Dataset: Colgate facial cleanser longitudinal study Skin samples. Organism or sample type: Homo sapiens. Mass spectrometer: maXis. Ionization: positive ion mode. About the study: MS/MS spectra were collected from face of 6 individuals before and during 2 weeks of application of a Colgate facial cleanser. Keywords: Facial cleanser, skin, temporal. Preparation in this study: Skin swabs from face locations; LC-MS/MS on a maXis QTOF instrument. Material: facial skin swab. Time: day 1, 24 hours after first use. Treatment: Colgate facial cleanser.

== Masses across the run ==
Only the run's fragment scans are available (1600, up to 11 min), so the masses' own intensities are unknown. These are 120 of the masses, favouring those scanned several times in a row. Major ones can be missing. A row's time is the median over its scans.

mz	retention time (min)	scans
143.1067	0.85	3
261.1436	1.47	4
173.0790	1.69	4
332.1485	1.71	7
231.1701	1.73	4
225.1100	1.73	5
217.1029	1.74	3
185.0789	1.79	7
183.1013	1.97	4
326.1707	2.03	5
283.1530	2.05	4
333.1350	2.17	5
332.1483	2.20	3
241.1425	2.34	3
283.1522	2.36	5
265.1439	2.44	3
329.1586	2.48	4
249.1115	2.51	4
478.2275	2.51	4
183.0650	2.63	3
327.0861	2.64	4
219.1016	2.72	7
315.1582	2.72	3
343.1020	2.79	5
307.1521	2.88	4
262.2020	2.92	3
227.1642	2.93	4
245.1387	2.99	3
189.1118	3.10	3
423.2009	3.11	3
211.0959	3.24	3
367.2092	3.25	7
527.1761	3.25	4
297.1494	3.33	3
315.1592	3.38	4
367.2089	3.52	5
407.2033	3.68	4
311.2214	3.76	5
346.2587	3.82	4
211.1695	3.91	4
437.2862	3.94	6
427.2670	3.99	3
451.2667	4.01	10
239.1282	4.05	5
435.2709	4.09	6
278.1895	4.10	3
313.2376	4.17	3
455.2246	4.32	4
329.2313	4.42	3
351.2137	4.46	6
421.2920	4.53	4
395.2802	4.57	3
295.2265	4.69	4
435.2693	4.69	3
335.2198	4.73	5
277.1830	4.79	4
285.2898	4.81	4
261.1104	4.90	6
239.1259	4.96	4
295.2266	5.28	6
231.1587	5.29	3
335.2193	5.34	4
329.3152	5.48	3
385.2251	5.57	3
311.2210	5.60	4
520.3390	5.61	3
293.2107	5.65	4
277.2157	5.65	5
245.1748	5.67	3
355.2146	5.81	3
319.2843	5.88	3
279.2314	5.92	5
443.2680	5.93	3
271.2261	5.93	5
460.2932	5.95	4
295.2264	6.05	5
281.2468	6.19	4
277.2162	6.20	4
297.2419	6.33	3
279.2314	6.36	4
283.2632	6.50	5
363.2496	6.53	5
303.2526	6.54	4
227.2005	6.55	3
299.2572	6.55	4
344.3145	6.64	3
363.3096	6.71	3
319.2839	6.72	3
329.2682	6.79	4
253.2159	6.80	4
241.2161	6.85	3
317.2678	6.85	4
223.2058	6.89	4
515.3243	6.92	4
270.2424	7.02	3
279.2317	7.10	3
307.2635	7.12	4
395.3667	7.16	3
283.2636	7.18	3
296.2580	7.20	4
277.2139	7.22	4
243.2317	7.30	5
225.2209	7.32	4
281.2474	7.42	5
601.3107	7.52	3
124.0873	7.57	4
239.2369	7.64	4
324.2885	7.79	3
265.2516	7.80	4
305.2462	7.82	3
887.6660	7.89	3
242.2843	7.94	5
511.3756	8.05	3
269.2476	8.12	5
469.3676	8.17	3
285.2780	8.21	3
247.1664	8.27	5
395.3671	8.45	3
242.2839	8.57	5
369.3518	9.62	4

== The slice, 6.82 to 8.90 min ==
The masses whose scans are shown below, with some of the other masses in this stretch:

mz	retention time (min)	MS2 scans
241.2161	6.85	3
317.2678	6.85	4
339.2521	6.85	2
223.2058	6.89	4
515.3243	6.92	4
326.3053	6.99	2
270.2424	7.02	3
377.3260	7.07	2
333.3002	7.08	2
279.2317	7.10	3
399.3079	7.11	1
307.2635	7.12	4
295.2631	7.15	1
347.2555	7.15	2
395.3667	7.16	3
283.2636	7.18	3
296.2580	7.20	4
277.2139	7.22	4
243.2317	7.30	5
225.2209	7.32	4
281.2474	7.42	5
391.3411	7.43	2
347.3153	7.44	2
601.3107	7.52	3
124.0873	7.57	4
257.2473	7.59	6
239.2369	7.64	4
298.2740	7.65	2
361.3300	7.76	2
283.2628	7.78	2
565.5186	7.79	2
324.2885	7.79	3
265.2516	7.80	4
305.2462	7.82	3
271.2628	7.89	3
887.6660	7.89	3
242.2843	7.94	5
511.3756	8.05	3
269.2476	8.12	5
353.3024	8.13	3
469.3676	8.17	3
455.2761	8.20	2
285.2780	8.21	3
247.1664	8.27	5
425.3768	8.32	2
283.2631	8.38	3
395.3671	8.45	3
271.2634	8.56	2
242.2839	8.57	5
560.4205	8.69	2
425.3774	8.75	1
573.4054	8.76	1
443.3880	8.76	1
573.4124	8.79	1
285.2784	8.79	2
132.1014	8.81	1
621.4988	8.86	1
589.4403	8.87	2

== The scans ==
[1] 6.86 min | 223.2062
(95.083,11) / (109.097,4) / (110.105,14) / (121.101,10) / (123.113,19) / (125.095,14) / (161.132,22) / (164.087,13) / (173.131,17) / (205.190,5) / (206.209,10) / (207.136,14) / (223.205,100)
C15H27O+; most likely C15H26O as [M+H]+. No structure assigned.

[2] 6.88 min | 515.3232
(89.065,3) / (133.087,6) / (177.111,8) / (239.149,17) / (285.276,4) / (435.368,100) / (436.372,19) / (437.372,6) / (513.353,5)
Precursor loses SO3 to 435.368. Tentative composition C24H51O9S+. This scan alone may not settle the call.
Structure candidates for C24H50O9S [M+H]+, most likely first:
CCCCCCCCCCCCCCOCCOCCOCCOCCOCCOS(=O)(=O)O 24%
none of these 76%

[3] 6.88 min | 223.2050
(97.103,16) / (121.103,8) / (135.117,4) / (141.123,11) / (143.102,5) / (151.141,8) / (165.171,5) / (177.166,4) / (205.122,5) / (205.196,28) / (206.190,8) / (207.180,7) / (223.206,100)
Ion formula C15H27O+; adduct and structure open.

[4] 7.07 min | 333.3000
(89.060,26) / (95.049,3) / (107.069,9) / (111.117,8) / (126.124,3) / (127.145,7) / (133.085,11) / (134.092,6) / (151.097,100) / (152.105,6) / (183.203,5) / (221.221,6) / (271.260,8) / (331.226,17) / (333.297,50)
C19H41O4+; most likely C19H40O4 as [M+H]+. No structure assigned. Class: Organooxygen compounds.
Structure candidates for C19H40O4 [M+H]+, most likely first:
2-[2-(2-tridecoxyethoxy)ethoxy]ethanol, CCCCCCCCCCCCCOCCOCCOCCO 48%
2-[2-[2-(11-methyldodecoxy)ethoxy]ethoxy]ethanol, CC(C)CCCCCCCCCCOCCOCCOCCO 9%
2-[2-(2-tridecan-2-yloxyethoxy)ethoxy]ethanol, CCCCCCCCCCCC(C)OCCOCCOCCO 4%
none of these 39%

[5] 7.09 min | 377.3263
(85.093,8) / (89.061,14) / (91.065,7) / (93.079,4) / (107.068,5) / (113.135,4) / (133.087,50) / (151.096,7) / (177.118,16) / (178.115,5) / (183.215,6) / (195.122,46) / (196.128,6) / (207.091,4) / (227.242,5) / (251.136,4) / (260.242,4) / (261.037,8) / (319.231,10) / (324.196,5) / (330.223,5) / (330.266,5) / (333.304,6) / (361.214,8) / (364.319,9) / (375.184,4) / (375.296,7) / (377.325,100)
C21H45O5+; most likely C21H44O5 as [M+H]+. No structure assigned. Class: Organooxygen compounds.
Structure candidates for C21H44O5 [M+H]+, most likely first:
2-[2-[2-(2-tridecoxyethoxy)ethoxy]ethoxy]ethanol, CCCCCCCCCCCCCOCCOCCOCCOCCO 38%
2-[2-[2-(2-tridecan-7-yloxyethoxy)ethoxy]ethoxy]ethanol, CCCCCCC(CCCCCC)OCCOCCOCCOCCO 5%
2-[2-[2-(2-tridecan-6-yloxyethoxy)ethoxy]ethoxy]ethanol, CCCCCCCC(CCCCC)OCCOCCOCCOCCO 5%
1-[2-[2-[2-(2-hexoxyethoxy)ethoxy]ethoxy]ethoxy]heptane, CCCCCCCOCCOCCOCCOCCOCCCCCC 4%
2-[2-[2-(2-tridecan-5-yloxyethoxy)ethoxy]ethoxy]ethanol, CCCCCCCCC(CCCC)OCCOCCOCCOCCO 4%
none of these 44%

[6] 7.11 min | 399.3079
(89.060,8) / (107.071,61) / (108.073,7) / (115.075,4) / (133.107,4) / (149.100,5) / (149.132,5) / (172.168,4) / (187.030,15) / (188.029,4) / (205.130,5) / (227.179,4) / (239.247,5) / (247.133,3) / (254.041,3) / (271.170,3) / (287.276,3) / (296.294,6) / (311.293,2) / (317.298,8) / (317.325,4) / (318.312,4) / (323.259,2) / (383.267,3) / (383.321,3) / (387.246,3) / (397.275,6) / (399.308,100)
Elutes with scan 5, and together they fit one molecule, C21H44O5, as [M+H]+ there and [M+Na]+ here. The ion is then C21H44NaO5+.

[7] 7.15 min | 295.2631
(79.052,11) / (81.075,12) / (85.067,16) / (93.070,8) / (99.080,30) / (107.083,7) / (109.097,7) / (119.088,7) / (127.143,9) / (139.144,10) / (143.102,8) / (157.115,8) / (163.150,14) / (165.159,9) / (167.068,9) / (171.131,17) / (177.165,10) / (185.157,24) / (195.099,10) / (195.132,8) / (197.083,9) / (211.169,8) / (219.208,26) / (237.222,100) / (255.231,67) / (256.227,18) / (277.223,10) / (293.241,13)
Ion formula C19H35O2+; adduct and structure open.
Structure candidates for C19H34O2 [M+H]+, most likely first:
prop-2-enyl hexadec-9-enoate, C=CCOC(=O)CCCCCCCC=CCCCCCC 10%
[(2E)-3,7-dimethylocta-2,6-dienyl] nonanoate, CCCCCCCCC(=O)OCC=C(C)CCC=C(C)C 6%
prop-2-enyl 10-cyclohexyldecanoate, C=CCOC(=O)CCCCCCCCCC1CCCCC1 3%
none of these 81%

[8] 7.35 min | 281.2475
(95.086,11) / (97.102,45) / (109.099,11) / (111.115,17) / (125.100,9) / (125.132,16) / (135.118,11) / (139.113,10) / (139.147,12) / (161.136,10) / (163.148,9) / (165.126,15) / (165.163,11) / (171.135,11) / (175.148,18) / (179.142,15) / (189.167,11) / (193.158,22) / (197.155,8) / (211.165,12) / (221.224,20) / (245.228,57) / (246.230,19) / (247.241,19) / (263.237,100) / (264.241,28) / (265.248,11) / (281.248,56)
Ion formula C18H33O2+; adduct and structure open.

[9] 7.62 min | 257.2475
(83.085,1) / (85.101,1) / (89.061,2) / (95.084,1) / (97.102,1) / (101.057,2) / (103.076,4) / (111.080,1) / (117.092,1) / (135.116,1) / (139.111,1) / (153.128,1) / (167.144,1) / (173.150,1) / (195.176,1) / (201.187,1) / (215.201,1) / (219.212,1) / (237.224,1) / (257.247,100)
C16H33O2+; most likely C16H32O2 as [M+H]+. No structure assigned.
Structure candidates for C16H32O2 [M+H]+, most likely first:
Palmitic acid, CCCCCCCCCCCCCCCC(=O)O 12%
none of these 88%

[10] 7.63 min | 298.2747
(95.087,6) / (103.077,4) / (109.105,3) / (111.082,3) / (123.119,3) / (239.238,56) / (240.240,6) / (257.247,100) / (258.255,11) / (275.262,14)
Ion formula C18H36NO2+; adduct and structure open.

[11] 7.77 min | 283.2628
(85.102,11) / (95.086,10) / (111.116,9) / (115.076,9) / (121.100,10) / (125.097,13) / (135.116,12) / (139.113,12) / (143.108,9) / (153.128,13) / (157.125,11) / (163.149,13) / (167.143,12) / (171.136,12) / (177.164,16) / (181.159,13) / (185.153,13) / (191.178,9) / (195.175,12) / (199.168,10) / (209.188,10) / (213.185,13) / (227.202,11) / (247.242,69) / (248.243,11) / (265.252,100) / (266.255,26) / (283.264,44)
Ion formula C18H35O2+; adduct and structure open.

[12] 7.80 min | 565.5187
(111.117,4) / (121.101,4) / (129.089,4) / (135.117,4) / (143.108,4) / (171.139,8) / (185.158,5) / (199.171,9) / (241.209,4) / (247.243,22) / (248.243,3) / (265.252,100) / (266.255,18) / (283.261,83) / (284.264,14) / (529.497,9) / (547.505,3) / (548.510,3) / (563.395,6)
Ion formula C36H69O4+; adduct and structure open. Class: Fatty Acyls.

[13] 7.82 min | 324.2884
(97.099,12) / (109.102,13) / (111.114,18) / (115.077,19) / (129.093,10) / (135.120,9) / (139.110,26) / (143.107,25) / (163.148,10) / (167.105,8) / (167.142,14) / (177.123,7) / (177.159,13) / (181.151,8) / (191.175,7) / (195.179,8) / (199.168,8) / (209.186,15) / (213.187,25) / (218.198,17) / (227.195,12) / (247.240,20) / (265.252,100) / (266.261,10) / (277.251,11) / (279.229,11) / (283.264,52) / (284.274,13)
Ion formula C20H38NO2+; adduct and structure open.

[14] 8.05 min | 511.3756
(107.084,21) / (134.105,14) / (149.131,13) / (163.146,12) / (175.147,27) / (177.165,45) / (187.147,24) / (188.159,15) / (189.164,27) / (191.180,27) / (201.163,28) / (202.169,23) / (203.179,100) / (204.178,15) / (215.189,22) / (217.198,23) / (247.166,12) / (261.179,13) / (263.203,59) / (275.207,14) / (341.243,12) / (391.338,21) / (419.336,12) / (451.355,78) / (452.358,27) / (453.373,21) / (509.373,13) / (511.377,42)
Ion formula C33H51O4+; adduct and structure open.

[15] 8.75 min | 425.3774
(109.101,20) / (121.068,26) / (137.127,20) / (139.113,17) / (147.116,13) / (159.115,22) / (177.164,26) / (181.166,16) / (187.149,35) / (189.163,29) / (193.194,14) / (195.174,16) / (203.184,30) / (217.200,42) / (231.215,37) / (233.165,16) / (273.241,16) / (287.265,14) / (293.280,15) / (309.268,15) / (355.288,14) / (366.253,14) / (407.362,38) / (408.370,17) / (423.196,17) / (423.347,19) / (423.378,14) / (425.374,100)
Tentative composition C30H49O+. Some main peaks are unassigned, so the spectrum may be mixed.

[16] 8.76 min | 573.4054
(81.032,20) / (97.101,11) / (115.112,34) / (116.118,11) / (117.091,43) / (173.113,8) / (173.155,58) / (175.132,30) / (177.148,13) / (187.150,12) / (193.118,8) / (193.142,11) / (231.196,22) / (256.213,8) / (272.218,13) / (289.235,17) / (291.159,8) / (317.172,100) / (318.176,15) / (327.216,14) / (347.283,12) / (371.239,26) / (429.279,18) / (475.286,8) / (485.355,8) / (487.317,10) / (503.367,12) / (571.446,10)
By mass alone: 115.112 C7H15O+, 97.101 C7H13+.

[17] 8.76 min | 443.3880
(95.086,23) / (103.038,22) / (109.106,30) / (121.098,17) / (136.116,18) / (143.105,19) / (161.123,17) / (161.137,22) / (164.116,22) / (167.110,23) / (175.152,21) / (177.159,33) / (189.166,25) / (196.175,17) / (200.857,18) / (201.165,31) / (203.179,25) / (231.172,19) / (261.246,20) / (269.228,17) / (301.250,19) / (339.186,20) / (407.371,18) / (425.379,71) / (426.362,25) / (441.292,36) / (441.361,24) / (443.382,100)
Precursor loses NH3 to 426.362, H2O to 425.379. By mass alone: 103.038 C4H7O3+, 95.086 C7H11+.

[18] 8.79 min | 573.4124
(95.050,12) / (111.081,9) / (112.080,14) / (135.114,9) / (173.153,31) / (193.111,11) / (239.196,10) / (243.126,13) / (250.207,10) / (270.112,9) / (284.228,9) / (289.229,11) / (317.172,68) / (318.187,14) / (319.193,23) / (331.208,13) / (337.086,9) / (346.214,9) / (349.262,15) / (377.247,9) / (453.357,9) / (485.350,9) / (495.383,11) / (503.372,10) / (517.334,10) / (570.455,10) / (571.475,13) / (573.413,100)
Tentative composition C33H58NaO6+. This scan alone may not settle the call.

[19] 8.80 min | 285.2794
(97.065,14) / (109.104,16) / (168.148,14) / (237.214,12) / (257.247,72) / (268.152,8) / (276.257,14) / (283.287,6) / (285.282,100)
Precursor loses C2H4 to 257.247. Tentative formulas, best first: C18H37O2+, score 0.13.

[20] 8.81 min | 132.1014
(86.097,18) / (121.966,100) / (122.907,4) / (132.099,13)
Precursor loses CH2O2 to 86.097. C6H14NO2+; most likely C6H13NO2 as [M+H]+. No structure assigned. Some main peaks are unassigned, so the spectrum may be mixed.

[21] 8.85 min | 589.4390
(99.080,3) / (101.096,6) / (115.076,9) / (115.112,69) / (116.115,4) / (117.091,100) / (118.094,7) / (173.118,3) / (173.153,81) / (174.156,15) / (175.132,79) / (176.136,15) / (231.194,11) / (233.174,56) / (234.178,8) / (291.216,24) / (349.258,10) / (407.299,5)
Tentative formulas, best first: C31H61N2O8+, score 0.09.

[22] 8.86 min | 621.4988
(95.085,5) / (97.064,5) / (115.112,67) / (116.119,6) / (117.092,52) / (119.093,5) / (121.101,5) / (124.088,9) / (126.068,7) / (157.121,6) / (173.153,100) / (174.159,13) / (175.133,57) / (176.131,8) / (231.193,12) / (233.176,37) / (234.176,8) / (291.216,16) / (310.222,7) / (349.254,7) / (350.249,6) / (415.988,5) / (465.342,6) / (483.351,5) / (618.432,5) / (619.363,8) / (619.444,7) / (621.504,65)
By mass alone: 121.101 C9H13+, 117.092 C6H13O2+, 116.119 C5H14N3+, 115.112 C7H15O+, 95.085 C7H11+.

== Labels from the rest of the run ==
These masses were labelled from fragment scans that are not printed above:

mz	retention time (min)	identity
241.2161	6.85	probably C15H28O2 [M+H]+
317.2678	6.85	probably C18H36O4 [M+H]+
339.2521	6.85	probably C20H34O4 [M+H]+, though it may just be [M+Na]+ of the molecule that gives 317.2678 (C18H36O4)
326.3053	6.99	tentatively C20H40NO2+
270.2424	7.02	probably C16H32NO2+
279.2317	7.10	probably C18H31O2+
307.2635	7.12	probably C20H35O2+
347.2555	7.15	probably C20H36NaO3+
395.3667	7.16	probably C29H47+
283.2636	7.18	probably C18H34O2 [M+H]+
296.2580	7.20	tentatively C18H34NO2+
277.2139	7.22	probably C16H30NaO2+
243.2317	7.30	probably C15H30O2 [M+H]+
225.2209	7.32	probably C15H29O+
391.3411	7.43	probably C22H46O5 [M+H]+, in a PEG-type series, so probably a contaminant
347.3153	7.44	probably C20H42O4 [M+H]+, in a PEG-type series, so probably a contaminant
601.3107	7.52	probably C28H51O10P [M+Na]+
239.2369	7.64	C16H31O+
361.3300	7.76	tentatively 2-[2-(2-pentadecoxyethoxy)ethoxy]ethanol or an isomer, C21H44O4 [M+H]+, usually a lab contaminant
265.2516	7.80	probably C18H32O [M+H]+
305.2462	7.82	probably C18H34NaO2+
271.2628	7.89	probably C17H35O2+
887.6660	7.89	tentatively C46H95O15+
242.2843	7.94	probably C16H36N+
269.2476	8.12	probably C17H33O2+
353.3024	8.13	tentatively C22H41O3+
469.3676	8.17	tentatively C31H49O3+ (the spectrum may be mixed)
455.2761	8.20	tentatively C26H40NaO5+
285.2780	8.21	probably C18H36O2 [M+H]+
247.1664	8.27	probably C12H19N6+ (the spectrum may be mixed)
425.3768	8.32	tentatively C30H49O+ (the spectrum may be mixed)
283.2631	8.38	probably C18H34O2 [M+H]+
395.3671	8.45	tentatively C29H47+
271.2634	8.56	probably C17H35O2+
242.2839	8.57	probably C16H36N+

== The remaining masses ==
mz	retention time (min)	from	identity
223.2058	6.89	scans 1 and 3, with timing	probably [M+H-H2O]+ of the molecule that gives 241.2161 (C15H28O2)
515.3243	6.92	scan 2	tentatively C24H51O9S+, in a PEG-type series, so probably a contaminant
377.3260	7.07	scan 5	probably C21H44O5 [M+H]+, in a PEG-type series, so probably a contaminant
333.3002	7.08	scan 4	probably C19H40O4 [M+H]+, in a PEG-type series, so probably a contaminant
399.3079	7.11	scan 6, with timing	probably [M+Na]+ of the molecule that gives 377.3260 (C21H44O5), in a PEG-type series, so probably a contaminant
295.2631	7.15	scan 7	C19H35O2+
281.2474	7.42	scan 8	C18H33O2+
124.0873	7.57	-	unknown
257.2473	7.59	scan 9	probably C16H32O2 [M+H]+
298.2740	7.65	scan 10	C18H36NO2+
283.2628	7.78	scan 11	C18H35O2+
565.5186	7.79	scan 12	C36H69O4+
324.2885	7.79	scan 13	C20H38NO2+
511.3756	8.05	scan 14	C33H51O4+
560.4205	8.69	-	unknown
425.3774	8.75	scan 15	tentatively C30H49O+ (the spectrum may be mixed)
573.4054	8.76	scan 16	unknown
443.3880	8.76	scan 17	unknown
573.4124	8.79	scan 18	tentatively C33H58NaO6+
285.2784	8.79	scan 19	unknown
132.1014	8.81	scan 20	probably C6H13NO2 [M+H]+ (the spectrum may be mixed)
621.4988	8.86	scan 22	unknown
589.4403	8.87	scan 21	unknown

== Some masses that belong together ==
- At 6.85 min, 2 masses probably come from one molecule, C15H28O2: 241.2161 [M+H]+ and 223.2058 [M+H-H2O]+.
- At 7.07 min, 2 masses probably come from one molecule, C21H44O5, in a PEG-type series, so probably a contaminant: 377.3260 [M+H]+ and 399.3079 [M+Na]+.